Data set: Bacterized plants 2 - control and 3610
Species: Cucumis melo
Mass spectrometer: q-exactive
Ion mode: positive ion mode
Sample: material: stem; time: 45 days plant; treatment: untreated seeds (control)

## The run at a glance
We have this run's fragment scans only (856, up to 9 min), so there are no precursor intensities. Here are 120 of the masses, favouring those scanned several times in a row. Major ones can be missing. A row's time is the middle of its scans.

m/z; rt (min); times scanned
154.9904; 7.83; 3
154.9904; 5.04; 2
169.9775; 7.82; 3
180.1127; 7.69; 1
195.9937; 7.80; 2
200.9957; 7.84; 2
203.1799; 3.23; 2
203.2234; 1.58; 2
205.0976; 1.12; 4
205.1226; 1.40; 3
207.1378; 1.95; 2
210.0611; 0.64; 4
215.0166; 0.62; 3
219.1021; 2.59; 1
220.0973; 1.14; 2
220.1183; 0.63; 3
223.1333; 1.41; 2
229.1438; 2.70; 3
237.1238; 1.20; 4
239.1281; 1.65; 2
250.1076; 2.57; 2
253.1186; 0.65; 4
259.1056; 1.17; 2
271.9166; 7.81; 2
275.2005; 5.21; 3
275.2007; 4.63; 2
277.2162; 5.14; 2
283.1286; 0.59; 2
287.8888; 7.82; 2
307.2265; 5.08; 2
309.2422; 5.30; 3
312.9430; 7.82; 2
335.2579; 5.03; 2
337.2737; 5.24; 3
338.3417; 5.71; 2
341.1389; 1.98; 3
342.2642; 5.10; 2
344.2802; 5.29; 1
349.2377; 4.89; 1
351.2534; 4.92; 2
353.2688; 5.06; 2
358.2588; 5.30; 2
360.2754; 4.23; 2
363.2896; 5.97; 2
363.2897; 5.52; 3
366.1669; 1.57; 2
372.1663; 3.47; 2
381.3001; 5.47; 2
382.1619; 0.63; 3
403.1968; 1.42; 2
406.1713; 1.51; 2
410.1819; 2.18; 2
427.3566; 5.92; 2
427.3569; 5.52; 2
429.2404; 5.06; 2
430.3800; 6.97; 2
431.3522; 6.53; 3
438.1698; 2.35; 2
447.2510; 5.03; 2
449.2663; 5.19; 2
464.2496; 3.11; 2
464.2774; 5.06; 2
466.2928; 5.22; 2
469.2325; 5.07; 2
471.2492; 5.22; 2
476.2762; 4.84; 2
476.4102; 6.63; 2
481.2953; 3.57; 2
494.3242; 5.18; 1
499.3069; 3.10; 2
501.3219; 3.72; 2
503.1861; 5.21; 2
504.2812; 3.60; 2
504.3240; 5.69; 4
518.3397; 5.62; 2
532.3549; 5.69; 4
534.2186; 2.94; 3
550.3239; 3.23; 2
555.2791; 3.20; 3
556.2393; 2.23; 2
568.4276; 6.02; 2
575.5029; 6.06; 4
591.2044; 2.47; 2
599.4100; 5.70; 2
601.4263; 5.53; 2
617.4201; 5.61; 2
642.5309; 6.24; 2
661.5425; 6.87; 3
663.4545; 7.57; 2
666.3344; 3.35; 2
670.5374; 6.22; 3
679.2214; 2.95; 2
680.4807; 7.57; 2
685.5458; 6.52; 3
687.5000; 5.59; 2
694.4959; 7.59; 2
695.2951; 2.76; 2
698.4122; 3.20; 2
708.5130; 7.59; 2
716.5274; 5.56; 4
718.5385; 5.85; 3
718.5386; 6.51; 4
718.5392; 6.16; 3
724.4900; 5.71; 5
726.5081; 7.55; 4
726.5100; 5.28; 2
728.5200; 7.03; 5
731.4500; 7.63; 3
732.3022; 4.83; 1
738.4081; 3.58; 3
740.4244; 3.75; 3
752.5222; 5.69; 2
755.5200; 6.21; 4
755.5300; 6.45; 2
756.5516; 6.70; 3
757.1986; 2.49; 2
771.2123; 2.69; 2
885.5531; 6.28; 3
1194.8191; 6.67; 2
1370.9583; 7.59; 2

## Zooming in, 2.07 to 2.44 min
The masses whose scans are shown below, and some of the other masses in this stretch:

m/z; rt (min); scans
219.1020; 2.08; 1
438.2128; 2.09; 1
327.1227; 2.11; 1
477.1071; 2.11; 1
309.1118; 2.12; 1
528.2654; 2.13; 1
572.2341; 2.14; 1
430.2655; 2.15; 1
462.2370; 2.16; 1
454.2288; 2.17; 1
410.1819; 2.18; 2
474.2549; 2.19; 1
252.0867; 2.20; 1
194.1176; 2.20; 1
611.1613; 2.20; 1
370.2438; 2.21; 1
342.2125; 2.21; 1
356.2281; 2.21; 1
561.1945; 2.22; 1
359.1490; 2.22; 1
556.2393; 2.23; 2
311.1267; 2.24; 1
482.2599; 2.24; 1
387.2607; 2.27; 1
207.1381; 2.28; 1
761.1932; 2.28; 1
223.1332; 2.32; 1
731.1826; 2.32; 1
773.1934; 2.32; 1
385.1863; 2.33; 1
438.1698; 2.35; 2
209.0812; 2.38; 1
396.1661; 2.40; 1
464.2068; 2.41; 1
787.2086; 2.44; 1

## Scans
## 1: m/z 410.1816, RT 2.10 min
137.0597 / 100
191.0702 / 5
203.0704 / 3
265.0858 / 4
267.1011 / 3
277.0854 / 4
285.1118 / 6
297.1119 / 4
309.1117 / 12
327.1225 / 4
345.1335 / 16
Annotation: Ion C20H28NO8+, likely [M+NH4]+ of C20H24O8; structure open.
Candidates for C20H24O8 [M+NH4]+, with the chance of each: Massoniresinol, COc1cc(CC2(O)COC(c3ccc(O)c(OC)c3)C2(O)CO)ccc1O, p=0.09; COc1cc(C2Oc3c(OC)cc(C(O)C(O)CO)cc3C2CO)ccc1O, p=0.06; not listed, p=0.85
Peak assignments: 345.1335: C19H21O6+; 309.1117: C19H17O4+; 297.1119: C18H17O4+; 285.1118: C17H17O4+; 277.0854: C18H13O3+; 191.0702: C11H11O3+; 137.0597: C8H9O2+

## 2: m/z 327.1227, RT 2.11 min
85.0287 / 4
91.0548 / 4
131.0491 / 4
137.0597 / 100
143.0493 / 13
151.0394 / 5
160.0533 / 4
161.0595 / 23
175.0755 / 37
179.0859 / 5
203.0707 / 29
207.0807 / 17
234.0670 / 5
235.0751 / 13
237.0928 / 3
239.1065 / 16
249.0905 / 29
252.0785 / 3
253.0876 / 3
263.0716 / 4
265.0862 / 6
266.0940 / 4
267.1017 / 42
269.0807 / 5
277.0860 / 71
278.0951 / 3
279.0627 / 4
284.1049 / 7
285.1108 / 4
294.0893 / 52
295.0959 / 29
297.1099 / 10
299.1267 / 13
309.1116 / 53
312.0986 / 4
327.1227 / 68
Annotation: Ion formula C19H19O5+; adduct and structure open.
Candidates for C19H18O5 [M+H]+, with the chance of each: COc1cc(C2Cc3cc(C=CC=O)cc(OC)c3O2)ccc1O, p=0.23; COc1cc(C=Cc2cc(O)c(OC)cc2C=CC=O)ccc1O (in silico), p=0.04; COc1cc(-c2cc(C)c(-c3ccc(O)c(OC)c3)o2)ccc1O, p=0.03; not listed, p=0.70
Peak assignments: 327.1227: precursor; 309.1116: C19H17O4+ (loss of H2O); 299.1267: C18H19O4+ (loss of CO); 295.0959: C18H15O4+ (loss of CH4O); 294.0893: C18H14O4+•; 277.0860: C18H13O3+; 269.0807: C16H13O4+ (loss of C3H6O); 267.1017: C17H15O3+ (loss of C2H4O2); 265.0862: C17H13O3+ (loss of C2H6O2); 249.0905: C17H13O2+ (loss of C2H6O3); 239.1065: C16H15O2+ (loss of C3H4O3); 235.0751: C16H11O2+ (loss of C3H8O3); 207.0807: C15H11O+ (loss of C4H8O4); 203.0707: C12H11O3+ (loss of C7H8O2); 179.0859: C14H11+ (loss of C5H8O5); 175.0755: C11H11O2+ (loss of C8H8O3); 161.0595: C10H9O2+ (loss of C9H10O3); 151.0394: C8H7O3+ (loss of C11H12O2); 143.0493: C10H7O+ (loss of C9H12O4); 137.0597: C8H9O2+ (loss of C11H10O3)

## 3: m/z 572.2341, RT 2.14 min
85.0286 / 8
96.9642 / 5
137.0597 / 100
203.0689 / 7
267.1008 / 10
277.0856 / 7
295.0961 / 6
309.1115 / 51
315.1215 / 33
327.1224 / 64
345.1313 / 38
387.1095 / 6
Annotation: Ion C26H38NO13+, likely [M+NH4]+ of C26H34O13; structure open.
Candidates for C26H34O13 [M+NH4]+, with the chance of each: COc1cc(C2OCC(O)(Cc3ccc(OC4OC(CO)C(O)C(O)C4O)c(OC)c3)C2(O)CO)ccc1O, p=0.06; COc1cc(CC2(O)COC(c3ccc(OC4OC(CO)C(O)C(O)C4O)c(OC)c3)C2(O)CO)ccc1O, p=0.04; not listed, p=0.90
Peak assignments: 309.1115: C19H17O4+; 295.0961: C18H15O4+; 277.0856: C18H13O3+; 267.1008: C17H15O3+; 137.0597: C8H9O2+; 85.0286: C4H5O2+

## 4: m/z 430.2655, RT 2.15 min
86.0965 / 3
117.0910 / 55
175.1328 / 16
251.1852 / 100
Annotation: Ion C18H40NO10+, likely [M+NH4]+ of C18H36O10; structure open. Class: Organooxygen compounds.
Peak assignments: 251.1852: C12H27O5+ (loss of C6H13NO5); 175.1328: C9H19O3+; 117.0910: C6H13O2+

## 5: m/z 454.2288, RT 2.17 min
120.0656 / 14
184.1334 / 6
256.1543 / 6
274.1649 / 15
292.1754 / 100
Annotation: Ion formula C19H36NO11+; adduct and structure open.
Peak assignments: 292.1754: C13H26NO6+ (loss of C6H10O5); 274.1649: C13H24NO5+ (loss of C6H12O6); 256.1543: C13H22NO4+ (loss of C6H14O7); 184.1334: C10H18NO2+; 120.0656: C4H10NO3+

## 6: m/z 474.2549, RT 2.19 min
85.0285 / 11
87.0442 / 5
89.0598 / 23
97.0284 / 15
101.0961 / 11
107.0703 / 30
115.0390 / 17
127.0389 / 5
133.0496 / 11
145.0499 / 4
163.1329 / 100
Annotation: Ion C19H40NO12+, likely [M+NH4]+ of C19H36O12; structure open. Class: Organooxygen compounds.
Peak assignments: 163.1329: C8H19O3+; 145.0499: C6H9O4+; 133.0496: C5H9O4+; 127.0389: C6H7O3+; 115.0390: C5H7O3+; 107.0703: C4H11O3+; 101.0961: C6H13O+; 97.0284: C5H5O2+; 89.0598: C4H9O2+; 87.0442: C4H7O2+; 85.0285: C4H5O2+

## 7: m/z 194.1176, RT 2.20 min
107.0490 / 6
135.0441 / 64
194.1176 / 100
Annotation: Ion formula C11H16NO2+; adduct and structure open.
Peak assignments: 194.1176: precursor; 135.0441: C8H7O2+ (loss of C3H9N); 107.0490: C7H7O+ (loss of C4H9NO)

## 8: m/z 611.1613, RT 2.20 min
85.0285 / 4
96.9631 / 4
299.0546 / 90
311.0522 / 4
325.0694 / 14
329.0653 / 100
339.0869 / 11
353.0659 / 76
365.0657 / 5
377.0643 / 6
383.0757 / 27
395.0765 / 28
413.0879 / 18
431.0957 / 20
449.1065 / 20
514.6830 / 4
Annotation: Ion formula C27H31O16+; adduct and structure open. Class: Flavonoids.
Peak assignments: 449.1065: C21H21O11+ (loss of C6H10O5); 413.0879: C21H17O9+ (loss of C6H14O7); 383.0757: C20H15O8+; 353.0659: C19H13O7+; 339.0869: C19H15O6+; 329.0653: C17H13O7+; 299.0546: C16H11O6+; 85.0285: C4H5O2+

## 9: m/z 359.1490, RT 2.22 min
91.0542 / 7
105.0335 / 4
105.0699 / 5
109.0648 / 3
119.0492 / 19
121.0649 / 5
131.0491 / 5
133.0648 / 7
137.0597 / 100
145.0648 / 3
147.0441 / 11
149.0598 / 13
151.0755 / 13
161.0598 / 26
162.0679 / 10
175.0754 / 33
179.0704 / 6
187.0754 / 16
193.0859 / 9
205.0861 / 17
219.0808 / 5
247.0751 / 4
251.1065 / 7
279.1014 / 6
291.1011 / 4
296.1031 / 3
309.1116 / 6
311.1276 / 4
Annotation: Ion formula C20H23O6+; adduct and structure open.
Peak assignments: 309.1116: C19H17O4+; 291.1011: C19H15O3+; 279.1014: C18H15O3+; 251.1065: C17H15O2+ (loss of C3H8O4); 205.0861: C12H13O3+ (loss of C8H10O3); 193.0859: C11H13O3+ (loss of C9H10O3); 187.0754: C12H11O2+ (loss of C8H12O4); 179.0704: C10H11O3+ (loss of C10H12O3); 175.0754: C11H11O2+ (loss of C9H12O4); 161.0598: C10H9O2+ (loss of C10H14O4); 151.0755: C9H11O2+; 149.0598: C9H9O2+; 147.0441: C9H7O2+; 137.0597: C8H9O2+; 133.0648: C9H9O+; 131.0491: C9H7O+; 121.0649: C8H9O+; 119.0492: C8H7O+; 105.0699: C8H9+; 91.0542: C7H7+

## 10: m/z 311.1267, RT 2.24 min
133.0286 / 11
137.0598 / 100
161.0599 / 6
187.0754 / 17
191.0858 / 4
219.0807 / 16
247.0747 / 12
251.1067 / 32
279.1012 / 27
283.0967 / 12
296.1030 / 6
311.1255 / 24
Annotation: Ion formula C19H19O4+; adduct and structure open.
Candidates for C19H20O5 [M+H-H2O]+, with the chance of each: COc1cc(C2COc3c(OC)cc(C=CCO)cc32)ccc1O, p=0.08; COc1cc(C2Oc3ccc(C=CCO)cc3C2OC)ccc1O, p=0.03; not listed, p=0.89
Peak assignments: 311.1255: precursor; 283.0967: C17H15O4+ (loss of C2H4); 279.1012: C18H15O3+ (loss of CH4O); 251.1067: C17H15O2+ (loss of C2H4O2); 247.0747: C17H11O2+; 219.0807: C16H11O+ (loss of C3H8O3); 187.0754: C12H11O2+ (loss of C7H8O2); 161.0599: C10H9O2+ (loss of C9H10O2); 137.0598: C8H9O2+ (loss of C11H10O2); 133.0286: C8H5O2+ (loss of C11H14O2)

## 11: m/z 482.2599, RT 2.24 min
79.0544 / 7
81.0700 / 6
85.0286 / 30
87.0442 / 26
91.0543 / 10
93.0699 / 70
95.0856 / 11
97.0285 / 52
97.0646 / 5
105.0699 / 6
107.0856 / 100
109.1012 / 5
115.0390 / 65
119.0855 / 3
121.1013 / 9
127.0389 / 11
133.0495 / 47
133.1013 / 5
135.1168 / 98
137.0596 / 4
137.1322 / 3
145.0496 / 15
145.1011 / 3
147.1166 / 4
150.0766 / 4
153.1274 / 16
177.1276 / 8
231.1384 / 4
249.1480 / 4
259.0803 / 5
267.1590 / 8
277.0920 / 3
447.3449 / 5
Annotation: Ion C21H40NO11+, likely [M+NH4]+ of C21H36O11; structure open. Class: Prenol lipids.
Peak assignments: 259.0803: C11H15O7+; 177.1276: C12H17O+; 153.1274: C10H17O+; 150.0766: C5H12NO4+; 145.0496: C6H9O4+; 135.1168: C10H15+; 133.1013: C10H13+; 133.0495: C5H9O4+; 127.0389: C6H7O3+; 115.0390: C5H7O3+; 109.1012: C8H13+; 107.0856: C8H11+; 105.0699: C8H9+; 97.0646: C6H9O+; 97.0285: C5H5O2+; 95.0856: C7H11+; 93.0699: C7H9+; 91.0543: C7H7+; 87.0442: C4H7O2+; 85.0286: C4H5O2+; 81.0700: C6H9+; 79.0544: C6H7+

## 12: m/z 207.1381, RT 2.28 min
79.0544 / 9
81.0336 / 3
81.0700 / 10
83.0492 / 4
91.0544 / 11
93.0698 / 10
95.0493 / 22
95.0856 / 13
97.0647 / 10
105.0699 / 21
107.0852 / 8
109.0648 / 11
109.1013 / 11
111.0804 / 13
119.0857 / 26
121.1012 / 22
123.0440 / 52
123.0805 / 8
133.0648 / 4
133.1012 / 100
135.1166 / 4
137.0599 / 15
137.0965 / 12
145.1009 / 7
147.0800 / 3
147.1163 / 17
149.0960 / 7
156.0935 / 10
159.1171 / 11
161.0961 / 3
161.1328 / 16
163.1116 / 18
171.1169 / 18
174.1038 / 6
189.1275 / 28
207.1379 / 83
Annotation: Ion formula C13H19O2+; adduct and structure open.
Peak assignments: 207.1379: precursor; 189.1275: C13H17O+ (loss of H2O); 171.1169: C13H15+ (loss of 2 H2O); 163.1116: C11H15O+ (loss of C2H4O); 161.1328: C12H17+ (loss of CH2O2); 159.1171: C12H15+ (loss of CH4O2); 156.0935: C12H12+•; 149.0960: C10H13O+ (loss of C3H6O); 147.1163: C11H15+ (loss of C2H4O2); 145.1009: C11H13+ (loss of C2H6O2); 137.0965: C9H13O+ (loss of C4H6O); 137.0599: C8H9O2+ (loss of C5H10); 133.1012: C10H13+ (loss of C3H6O2); 123.0805: C8H11O+ (loss of C5H8O); 123.0440: C7H7O2+ (loss of C6H12); 119.0857: C9H11+ (loss of C4H8O2); 111.0804: C7H11O+ (loss of C6H8O); 109.1013: C8H13+ (loss of C5H6O2); 109.0648: C7H9O+ (loss of C6H10O); 107.0852: C8H11+ (loss of C5H8O2); 105.0699: C8H9+ (loss of C5H10O2); 97.0647: C6H9O+ (loss of C7H10O); 95.0856: C7H11+ (loss of C6H8O2); 95.0493: C6H7O+ (loss of C7H12O); 93.0698: C7H9+ (loss of C6H10O2); 91.0544: C7H7+ (loss of C6H12O2); 81.0700: C6H9+ (loss of C7H10O2); 79.0544: C6H7+ (loss of C7H12O2)

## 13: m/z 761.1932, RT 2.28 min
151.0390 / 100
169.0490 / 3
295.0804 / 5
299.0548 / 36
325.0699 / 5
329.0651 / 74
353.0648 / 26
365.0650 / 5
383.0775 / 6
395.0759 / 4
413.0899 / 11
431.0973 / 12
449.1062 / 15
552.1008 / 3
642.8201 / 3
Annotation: Ion C35H37O19+, likely [M+H]+ of C35H36O19; structure open.
Candidates for C35H36O19 [M+H]+, with the chance of each: COc1cc(C(=O)OCC2OC(OC3C(c4c(O)cc5oc(-c6ccc(O)c(O)c6)cc(=O)c5c4O)OC(CO)C(O)C3O)C(O)C(O)C2O)ccc1O (in silico), p=0.16; COc1cc(C(=O)OCC2OC(Oc3cc4oc(-c5ccc(O)c(O)c5)cc(=O)c4c(O)c3C3OC(CO)C(O)C(O)C3O)C(O)C(O)C2O)ccc1O (in silico), p=0.06; not listed, p=0.78
Peak assignments: 449.1062: C21H21O11+; 431.0973: C21H19O10+; 395.0759: C21H15O8+; 383.0775: C20H15O8+; 365.0650: C20H13O7+; 353.0648: C19H13O7+; 329.0651: C17H13O7+; 325.0699: C18H13O6+; 299.0548: C16H11O6+; 295.0804: C14H15O7+; 151.0390: C8H7O3+

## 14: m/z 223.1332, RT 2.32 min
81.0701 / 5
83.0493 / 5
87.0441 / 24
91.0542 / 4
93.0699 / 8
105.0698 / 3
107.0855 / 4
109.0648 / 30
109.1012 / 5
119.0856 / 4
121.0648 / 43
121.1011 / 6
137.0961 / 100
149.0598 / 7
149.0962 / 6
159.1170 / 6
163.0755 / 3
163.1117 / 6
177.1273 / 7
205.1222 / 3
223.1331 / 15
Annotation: Ion formula C13H19O3+; adduct and structure open.
Peak assignments: 223.1331: precursor; 177.1273: C12H17O+ (loss of CH2O2); 163.1117: C11H15O+ (loss of C2H4O2); 159.1170: C12H15+ (loss of CH2O2 + H2O); 149.0962: C10H13O+ (loss of C3H6O2); 149.0598: C9H9O2+ (loss of C4H10O); 137.0961: C9H13O+ (loss of C4H6O2); 121.0648: C8H9O+ (loss of C5H10O2); 119.0856: C9H11+ (loss of C4H8O3); 109.1012: C8H13+ (loss of C5H6O3); 109.0648: C7H9O+ (loss of C6H10O2); 107.0855: C8H11+ (loss of C5H8O3); 93.0699: C7H9+ (loss of C6H10O3); 87.0441: C4H7O2+ (loss of C9H12O); 83.0493: C5H7O+ (loss of C8H12O2); 81.0701: C6H9+ (loss of C7H10O3)

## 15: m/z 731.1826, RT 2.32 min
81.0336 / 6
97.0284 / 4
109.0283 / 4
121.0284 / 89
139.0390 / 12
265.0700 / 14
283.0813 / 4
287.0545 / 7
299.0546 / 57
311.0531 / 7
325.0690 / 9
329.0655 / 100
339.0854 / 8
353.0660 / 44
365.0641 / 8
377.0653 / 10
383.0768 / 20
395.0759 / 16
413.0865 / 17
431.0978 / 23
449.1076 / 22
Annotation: Ion C34H35O18+, likely [M+H]+ of C34H34O18; structure open. Class: Flavonoids.
Peak assignments: 449.1076: C21H21O11+; 431.0978: C21H19O10+; 413.0865: C21H17O9+; 395.0759: C21H15O8+; 383.0768: C20H15O8+; 377.0653: C21H13O7+; 353.0660: C19H13O7+; 339.0854: C19H15O6+; 329.0655: C17H13O7+; 299.0546: C16H11O6+; 287.0545: C15H11O6+; 265.0700: C13H13O6+; 139.0390: C7H7O3+; 121.0284: C7H5O2+; 81.0336: C5H5O+

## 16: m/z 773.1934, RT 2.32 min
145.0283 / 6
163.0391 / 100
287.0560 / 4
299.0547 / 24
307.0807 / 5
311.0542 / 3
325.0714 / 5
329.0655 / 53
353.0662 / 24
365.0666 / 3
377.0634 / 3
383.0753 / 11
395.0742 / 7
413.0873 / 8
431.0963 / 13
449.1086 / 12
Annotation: Ion C36H37O19+, likely [M+H]+ of C36H36O19; structure open. Class: Flavonoids.
Candidates for C36H36O19 [M+H]+, with the chance of each: O=C(C=Cc1ccc(O)c(O)c1)OCC1OC(OC2C(c3c(O)cc4oc(-c5ccc(O)c(O)c5)cc(=O)c4c3O)OC(CO)C(O)C2O)C(O)C(O)C1O (in silico), p=0.14; O=C(C=Cc1ccc(O)c(O)c1)OCC1OC(Oc2cc3oc(-c4ccc(O)c(O)c4)cc(=O)c3c(O)c2C2OC(CO)C(O)C(O)C2O)C(O)C(O)C1O (in silico), p=0.06; not listed, p=0.80
Peak assignments: 449.1086: C21H21O11+; 431.0963: C21H19O10+; 413.0873: C21H17O9+; 383.0753: C20H15O8+; 353.0662: C19H13O7+; 329.0655: C17H13O7+; 325.0714: C18H13O6+; 307.0807: C15H15O7+; 299.0547: C16H11O6+; 163.0391: C9H7O3+; 145.0283: C9H5O2+

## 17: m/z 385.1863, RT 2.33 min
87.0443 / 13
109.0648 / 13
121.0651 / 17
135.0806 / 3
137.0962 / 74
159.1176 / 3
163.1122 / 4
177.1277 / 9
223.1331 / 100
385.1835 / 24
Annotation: Ion C19H29O8+, likely [M+H]+ of C19H28O8; structure open.
Candidates for C19H28O8 [M+H]+, with the chance of each: CC1=CC(=O)CC(C)(C)C1C=CC(=O)COC1OC(CO)C(O)C(O)C1O (in silico), p=0.10; Excoecarioside B, CC1C=CC2(O1)C(COC1OC(CO)C(O)C(O)C1O)=CC(=O)CC2(C)C, p=0.07; not listed, p=0.83
Peak assignments: 385.1835: precursor; 223.1331: C13H19O3+ (loss of C6H10O5); 177.1277: C12H17O+; 137.0962: C9H13O+; 121.0651: C8H9O+; 109.0648: C7H9O+; 87.0443: C4H7O2+

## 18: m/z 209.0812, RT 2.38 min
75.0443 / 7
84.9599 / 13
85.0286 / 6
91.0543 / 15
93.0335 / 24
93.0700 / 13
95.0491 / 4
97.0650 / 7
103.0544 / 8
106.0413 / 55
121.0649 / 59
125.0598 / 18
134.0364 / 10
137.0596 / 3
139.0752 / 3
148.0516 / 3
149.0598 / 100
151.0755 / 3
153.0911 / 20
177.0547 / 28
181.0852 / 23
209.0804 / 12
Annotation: Ion formula C11H13O4+; adduct and structure open.
Peak assignments: 209.0804: precursor; 181.0852: C10H13O3+ (loss of CO); 177.0547: C10H9O3+ (loss of CH4O); 153.0911: C9H13O2+ (loss of C2O2); 149.0598: C9H9O2+ (loss of C2H4O2); 125.0598: C7H9O2+ (loss of C4H4O2); 121.0649: C8H9O+ (loss of C3H4O3); 106.0413: C7H6O+•; 103.0544: C8H7+ (loss of C3H6O4); 97.0650: C6H9O+ (loss of C5H4O3); 93.0700: C7H9+ (loss of C4H4O4); 93.0335: C6H5O+ (loss of C5H8O3); 91.0543: C7H7+ (loss of C4H6O4); 85.0286: C4H5O2+ (loss of C7H8O2); 75.0443: C3H7O2+ (loss of C8H6O2)

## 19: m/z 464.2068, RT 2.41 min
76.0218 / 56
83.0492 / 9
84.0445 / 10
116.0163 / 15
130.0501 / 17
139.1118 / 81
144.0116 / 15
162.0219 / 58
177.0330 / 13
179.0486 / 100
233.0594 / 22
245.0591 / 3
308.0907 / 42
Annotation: Ion C19H34N3O8S+, likely [M+H]+ of C19H33N3O8S; structure open. Class: Carboxylic acids and derivatives.
Candidates for C19H33N3O8S [M+H]+, with the chance of each: GSHNA, CCCCCC1OC(O)CC1SCC(NC(=O)CCC(N)C(=O)O)C(=O)NCC(=O)O, p=0.43; 4-hydroxynonenal glutathione, CCCCCC(O)C(CC=O)SCC(NC(=O)CCC(N)C(=O)O)C(=O)NCC(=O)O, p=0.22; CCCCCC(O)CC=C(O)NC(CCC(=O)NC(CS)C(=O)NCC(=O)O)C(=O)O, p=0.03; not listed, p=0.32
Peak assignments: 308.0907: C10H18N3O6S+ (loss of C9H16O2); 162.0219: C5H8NO3S+; 144.0116: C5H6NO2S+; 139.1118: C9H15O+; 130.0501: C5H8NO3+; 116.0163: C4H6NOS+; 84.0445: C4H6NO+; 83.0492: C5H7O+; 76.0218: C2H6NS+

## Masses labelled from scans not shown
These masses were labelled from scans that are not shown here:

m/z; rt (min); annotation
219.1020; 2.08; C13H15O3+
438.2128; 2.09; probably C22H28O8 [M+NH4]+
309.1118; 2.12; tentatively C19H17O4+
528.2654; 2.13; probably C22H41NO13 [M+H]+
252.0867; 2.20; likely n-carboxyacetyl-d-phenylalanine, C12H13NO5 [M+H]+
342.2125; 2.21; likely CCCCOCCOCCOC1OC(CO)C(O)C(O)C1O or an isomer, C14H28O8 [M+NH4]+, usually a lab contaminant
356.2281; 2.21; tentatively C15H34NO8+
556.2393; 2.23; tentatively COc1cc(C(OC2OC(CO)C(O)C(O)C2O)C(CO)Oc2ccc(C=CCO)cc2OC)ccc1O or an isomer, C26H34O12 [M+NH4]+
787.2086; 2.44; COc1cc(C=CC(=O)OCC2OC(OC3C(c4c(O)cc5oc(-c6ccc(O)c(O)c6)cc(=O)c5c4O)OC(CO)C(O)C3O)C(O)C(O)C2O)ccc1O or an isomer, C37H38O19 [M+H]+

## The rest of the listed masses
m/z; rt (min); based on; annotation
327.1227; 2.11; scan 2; C19H19O5+
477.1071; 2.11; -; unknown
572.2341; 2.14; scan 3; probably C26H34O13 [M+NH4]+
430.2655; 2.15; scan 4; probably C18H36O10 [M+NH4]+
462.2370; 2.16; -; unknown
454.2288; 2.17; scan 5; C19H36NO11+
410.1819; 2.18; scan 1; probably C20H24O8 [M+NH4]+
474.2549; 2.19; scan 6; probably C19H36O12 [M+NH4]+
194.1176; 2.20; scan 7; C11H16NO2+
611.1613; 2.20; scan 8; C27H31O16+
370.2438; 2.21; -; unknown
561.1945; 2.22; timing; probably [M+Na]+ of the molecule that gives 556.2393 (C26H34O12)
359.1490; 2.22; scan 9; C20H23O6+
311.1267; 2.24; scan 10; C19H19O4+
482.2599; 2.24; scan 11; probably C21H36O11 [M+NH4]+
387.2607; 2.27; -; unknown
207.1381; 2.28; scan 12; C13H19O2+
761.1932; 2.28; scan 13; probably C35H36O19 [M+H]+
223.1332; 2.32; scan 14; C13H19O3+
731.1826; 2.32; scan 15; probably C34H34O18 [M+H]+
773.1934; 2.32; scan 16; probably C36H36O19 [M+H]+
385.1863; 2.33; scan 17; probably C19H28O8 [M+H]+
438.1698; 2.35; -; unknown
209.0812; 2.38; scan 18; C11H13O4+
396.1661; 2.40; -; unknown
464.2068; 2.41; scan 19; probably C19H33N3O8S [M+H]+

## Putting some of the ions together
- At 2.23 min, 2 masses probably come from one molecule, tentatively COc1cc(C(OC2OC(CO)C(O)C(O)C2O)C(CO)Oc2ccc(C=CCO)cc2OC)ccc1O or an isomer (C26H34O12): 556.2393 [M+NH4]+ and 561.1945 [M+Na]+.